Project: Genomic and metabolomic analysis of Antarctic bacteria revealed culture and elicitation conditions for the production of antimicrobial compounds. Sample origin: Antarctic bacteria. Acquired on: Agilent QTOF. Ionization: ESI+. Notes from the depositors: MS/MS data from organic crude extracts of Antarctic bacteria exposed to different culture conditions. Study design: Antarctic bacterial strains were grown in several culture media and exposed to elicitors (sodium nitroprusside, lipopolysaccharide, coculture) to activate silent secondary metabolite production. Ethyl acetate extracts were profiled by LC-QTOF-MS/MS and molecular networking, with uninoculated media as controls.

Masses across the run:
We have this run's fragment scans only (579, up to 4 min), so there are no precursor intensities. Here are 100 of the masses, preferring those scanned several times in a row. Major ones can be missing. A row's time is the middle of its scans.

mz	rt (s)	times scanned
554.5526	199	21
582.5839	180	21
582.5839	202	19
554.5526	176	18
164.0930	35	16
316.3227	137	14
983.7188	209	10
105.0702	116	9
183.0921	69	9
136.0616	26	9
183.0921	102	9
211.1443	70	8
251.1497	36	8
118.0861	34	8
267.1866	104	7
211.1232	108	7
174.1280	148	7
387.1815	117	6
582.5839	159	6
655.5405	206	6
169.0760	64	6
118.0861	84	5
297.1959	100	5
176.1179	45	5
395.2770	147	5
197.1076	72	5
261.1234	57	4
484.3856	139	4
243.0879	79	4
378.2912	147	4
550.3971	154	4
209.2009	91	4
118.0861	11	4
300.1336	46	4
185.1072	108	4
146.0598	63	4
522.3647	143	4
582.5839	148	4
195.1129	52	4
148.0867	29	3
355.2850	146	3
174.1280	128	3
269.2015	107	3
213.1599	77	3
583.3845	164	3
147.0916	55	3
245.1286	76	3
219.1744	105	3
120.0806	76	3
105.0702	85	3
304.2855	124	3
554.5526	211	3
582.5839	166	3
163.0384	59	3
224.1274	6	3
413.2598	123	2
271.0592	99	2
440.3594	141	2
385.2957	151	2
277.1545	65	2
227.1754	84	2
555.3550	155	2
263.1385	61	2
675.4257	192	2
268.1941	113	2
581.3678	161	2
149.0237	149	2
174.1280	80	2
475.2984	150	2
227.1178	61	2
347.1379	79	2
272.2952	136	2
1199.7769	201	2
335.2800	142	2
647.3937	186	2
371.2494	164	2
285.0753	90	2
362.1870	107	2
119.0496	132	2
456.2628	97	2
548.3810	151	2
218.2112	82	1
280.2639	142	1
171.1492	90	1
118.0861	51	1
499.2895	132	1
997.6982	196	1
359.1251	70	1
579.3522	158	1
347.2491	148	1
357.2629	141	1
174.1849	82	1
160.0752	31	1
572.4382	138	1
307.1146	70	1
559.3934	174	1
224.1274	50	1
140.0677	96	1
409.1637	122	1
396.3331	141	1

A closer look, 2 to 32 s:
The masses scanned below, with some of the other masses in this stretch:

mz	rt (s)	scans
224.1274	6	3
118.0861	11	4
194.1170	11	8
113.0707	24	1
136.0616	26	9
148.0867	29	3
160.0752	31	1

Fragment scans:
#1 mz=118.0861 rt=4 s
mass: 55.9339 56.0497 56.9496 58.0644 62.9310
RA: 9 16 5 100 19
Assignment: The ion is C5H12NO2+. Confidence 1.00.
Peak assignments: 58.0644 = C3H8N+ (loss of C2H4O2); 56.0497 = C3H6N+ (loss of C2H6O2)

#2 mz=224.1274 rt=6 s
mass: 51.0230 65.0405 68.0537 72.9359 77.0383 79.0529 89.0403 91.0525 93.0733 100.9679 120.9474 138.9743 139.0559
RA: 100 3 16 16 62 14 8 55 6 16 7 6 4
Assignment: The ion is C12H18NO3+. A better scan would help confirm this. Confidence 0.98.
Peak assignments: 91.0525 = C7H7+; 79.0529 = C6H7+; 77.0383 = C6H5+; 51.0230 = C4H3+

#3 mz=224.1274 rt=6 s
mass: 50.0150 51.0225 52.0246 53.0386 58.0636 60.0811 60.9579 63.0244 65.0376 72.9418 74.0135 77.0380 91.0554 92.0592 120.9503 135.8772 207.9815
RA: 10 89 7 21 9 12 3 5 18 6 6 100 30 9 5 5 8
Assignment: The ion is C12H18NO3+. A better scan would help confirm this. Confidence 0.98.
Peak assignments: 91.0554 = C7H7+; 77.0380 = C6H5+; 65.0376 = C5H5+; 60.0811 = C3H10N+; 58.0636 = C3H8N+; 53.0386 = C4H5+; 51.0225 = C4H3+

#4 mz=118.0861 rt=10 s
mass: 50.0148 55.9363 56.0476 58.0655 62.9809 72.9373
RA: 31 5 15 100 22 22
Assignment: Best ion formula, uncertain: C5H12NO2+. Confidence 0.60.
Peak assignments: 58.0655 = C3H8N+ (loss of C2H4O2); 56.0476 = C3H6N+ (loss of C2H6O2)

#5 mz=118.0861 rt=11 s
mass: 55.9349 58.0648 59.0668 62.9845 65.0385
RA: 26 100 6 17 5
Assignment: The ion is C5H12NO2+. Confidence 0.98.
Peak assignments: 65.0385 = C5H5+ (loss of 2 H2O + NH3); 58.0648 = C3H8N+ (loss of C2H4O2)

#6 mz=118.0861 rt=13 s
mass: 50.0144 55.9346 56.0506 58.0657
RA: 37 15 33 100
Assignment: Best ion formula, uncertain: C5H12NO2+. Confidence 0.60.
Peak assignments: 58.0657 = C3H8N+ (loss of C2H4O2); 56.0506 = C3H6N+ (loss of C2H6O2)

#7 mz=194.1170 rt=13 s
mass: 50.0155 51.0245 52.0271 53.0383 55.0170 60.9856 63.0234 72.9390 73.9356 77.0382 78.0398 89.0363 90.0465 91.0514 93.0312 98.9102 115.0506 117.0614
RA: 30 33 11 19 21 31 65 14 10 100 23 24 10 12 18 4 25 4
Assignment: The ion is C11H16NO2+. Confidence 1.00.
Peak assignments: 77.0382 = C6H5+; 63.0234 = C5H3+; 55.0170 = C3H3O+; 53.0383 = C4H5+

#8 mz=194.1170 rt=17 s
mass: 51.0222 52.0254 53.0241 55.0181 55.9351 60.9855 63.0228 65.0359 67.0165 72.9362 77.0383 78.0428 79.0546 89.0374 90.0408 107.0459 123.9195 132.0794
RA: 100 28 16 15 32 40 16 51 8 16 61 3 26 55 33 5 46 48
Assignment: C11H16NO2+; most likely C11H15NO2 as [M+H]+. No structure assigned. Confidence 0.89.
Candidates for C11H15NO2 [M+H]+, with the chance of each: 0.11 3,4-Methylenedioxy-N-methylamphetamine (MDMA), CNC(C)Cc1ccc2c(c1)OCO2; 0.04 1,3-Benzodioxolylbutanamine, CCC(N)Cc1ccc2c(c1)OCO2; 0.03 1-(3H-1,2-benzodioxol-3-yl)butan-1-amine, CCCC(N)C1OOc2ccccc21; 0.82 none of these
Peak assignments: 132.0794 = C9H10N+ (loss of C2H6O2); 89.0374 = C7H5+; 79.0546 = C6H7+; 77.0383 = C6H5+; 67.0165 = C4H3O+; 63.0228 = C5H3+; 55.0181 = C3H3O+; 51.0222 = C4H3+

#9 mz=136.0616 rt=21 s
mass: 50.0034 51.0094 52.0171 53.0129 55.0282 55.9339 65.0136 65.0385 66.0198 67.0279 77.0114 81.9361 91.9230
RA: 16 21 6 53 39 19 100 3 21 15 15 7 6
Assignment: The ion is C5H6N5+. Confidence 1.00.
Peak assignments: 67.0279 = C3H3N2+ (loss of C2H3N3); 65.0136 = C3HN2+ (loss of C2H5N3); 55.0282 = C2H3N2+ (loss of C3H3N3); 53.0129 = C2HN2+ (loss of C3H5N3); 52.0171 = C3H2N+ (loss of C2H4N4); 50.0034 = C3N+ (loss of C2H6N4)

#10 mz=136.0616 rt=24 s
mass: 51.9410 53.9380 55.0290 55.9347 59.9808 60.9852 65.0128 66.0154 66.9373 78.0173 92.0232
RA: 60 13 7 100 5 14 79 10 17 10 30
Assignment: Best ion formula, uncertain: C5H6N5+. Much of the strong signal is not assigned to this ion.

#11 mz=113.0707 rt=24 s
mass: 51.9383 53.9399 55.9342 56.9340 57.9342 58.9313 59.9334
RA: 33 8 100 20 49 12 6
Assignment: Best ion formula, uncertain: C5H9N2O+. Another ion of the same compound would help confirm this. Much of the strong signal is not assigned to this ion.

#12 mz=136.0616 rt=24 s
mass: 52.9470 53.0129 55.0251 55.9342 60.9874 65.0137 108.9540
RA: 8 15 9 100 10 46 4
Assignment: The ion is C5H6N5+. A better scan would help confirm this. Much of the strong signal is not assigned to this ion.

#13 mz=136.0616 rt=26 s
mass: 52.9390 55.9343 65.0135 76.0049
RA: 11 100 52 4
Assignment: Best ion formula, uncertain: C5H6N5+. Much of the strong signal is not assigned to this ion.

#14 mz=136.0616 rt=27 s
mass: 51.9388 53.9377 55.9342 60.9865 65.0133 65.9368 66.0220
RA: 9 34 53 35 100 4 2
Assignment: Best ion formula, uncertain: C5H6N5+. Much of the strong signal is not assigned to this ion.

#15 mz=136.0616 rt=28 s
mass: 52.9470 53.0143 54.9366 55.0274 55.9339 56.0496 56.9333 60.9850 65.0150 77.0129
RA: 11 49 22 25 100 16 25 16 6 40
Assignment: Best ion formula, uncertain: C5H6N5+. Much of the strong signal is not assigned to this ion.

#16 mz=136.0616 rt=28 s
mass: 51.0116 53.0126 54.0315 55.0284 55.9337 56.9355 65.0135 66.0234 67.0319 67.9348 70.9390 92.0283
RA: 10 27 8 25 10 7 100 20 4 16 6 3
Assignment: The ion is C5H6N5+. Confidence 1.00.
Peak assignments: 65.0135 = C3HN2+ (loss of C2H5N3); 55.0284 = C2H3N2+ (loss of C3H3N3); 53.0126 = C2HN2+ (loss of C3H5N3)

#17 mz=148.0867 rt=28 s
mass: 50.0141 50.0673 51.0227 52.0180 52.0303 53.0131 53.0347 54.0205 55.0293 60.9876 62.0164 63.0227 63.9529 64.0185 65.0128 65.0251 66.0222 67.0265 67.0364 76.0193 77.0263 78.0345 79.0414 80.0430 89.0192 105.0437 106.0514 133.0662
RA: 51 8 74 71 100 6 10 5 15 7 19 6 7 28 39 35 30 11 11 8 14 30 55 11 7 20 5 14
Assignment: C8H10N3+; most likely C8H9N3 as [M+H]+. No structure assigned. Confidence 0.82.
Peak assignments: 105.0437 = C6H5N2+ (loss of C2H5N); 78.0345 = C5H4N+ (loss of C3H6N2); 65.0128 = C3HN2+ (loss of C5H9N); 64.0185 = C4H2N+ (loss of C4H8N2); 55.0293 = C2H3N2+ (loss of C6H7N); 53.0131 = C2HN2+ (loss of C6H9N); 52.0180 = C3H2N+ (loss of C5H8N2); 51.0227 = C4H3+ (loss of C4H7N3)

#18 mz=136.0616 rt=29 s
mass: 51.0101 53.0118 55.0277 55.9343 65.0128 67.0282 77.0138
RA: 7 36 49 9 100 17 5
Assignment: The ion is C5H6N5+. Confidence 1.00.
Peak assignments: 77.0138 = C4HN2+ (loss of CH5N3); 67.0282 = C3H3N2+ (loss of C2H3N3); 65.0128 = C3HN2+ (loss of C2H5N3); 55.0277 = C2H3N2+ (loss of C3H3N3); 53.0118 = C2HN2+ (loss of C3H5N3)

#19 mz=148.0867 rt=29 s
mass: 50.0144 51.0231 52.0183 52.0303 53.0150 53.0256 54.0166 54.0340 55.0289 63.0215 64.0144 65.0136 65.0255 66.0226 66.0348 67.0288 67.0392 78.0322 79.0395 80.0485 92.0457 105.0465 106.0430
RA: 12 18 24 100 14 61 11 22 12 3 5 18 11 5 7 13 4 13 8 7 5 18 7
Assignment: C8H10N3+; most likely C8H9N3 as [M+H]+. No structure assigned. Confidence 0.83.
Peak assignments: 80.0485 = C5H6N+ (loss of C3H4N2); 78.0322 = C5H4N+ (loss of C3H6N2); 67.0288 = C3H3N2+ (loss of C5H7N); 66.0348 = C4H4N+ (loss of C4H6N2); 65.0136 = C3HN2+ (loss of C5H9N); 54.0340 = C3H4N+ (loss of C5H6N2); 52.0183 = C3H2N+ (loss of C5H8N2); 51.0231 = C4H3+ (loss of C4H7N3)

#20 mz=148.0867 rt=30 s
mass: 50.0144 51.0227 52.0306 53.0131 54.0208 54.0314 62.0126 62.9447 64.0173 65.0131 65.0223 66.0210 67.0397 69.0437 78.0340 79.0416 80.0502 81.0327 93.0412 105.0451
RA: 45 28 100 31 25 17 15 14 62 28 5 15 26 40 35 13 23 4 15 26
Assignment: C8H10N3+; most likely C8H9N3 as [M+H]+. No structure assigned. Confidence 0.89.
Peak assignments: 105.0451 = C6H5N2+ (loss of C2H5N); 80.0502 = C5H6N+ (loss of C3H4N2); 78.0340 = C5H4N+ (loss of C3H6N2); 69.0437 = C3H5N2+ (loss of C5H5N); 65.0131 = C3HN2+ (loss of C5H9N); 64.0173 = C4H2N+ (loss of C4H8N2); 53.0131 = C2HN2+ (loss of C6H9N); 51.0227 = C4H3+ (loss of C4H7N3)

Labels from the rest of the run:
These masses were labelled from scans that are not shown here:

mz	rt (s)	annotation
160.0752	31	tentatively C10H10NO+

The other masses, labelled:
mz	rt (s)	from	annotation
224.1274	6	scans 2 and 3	probably C12H18NO3+
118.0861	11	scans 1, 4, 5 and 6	C5H12NO2+
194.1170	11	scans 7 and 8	probably C11H15NO2 [M+H]+
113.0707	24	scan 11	tentatively C5H9N2O+ (the spectrum may be mixed)
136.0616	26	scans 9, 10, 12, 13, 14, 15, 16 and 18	C5H6N5+
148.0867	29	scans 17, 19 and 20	probably C8H9N3 [M+H]+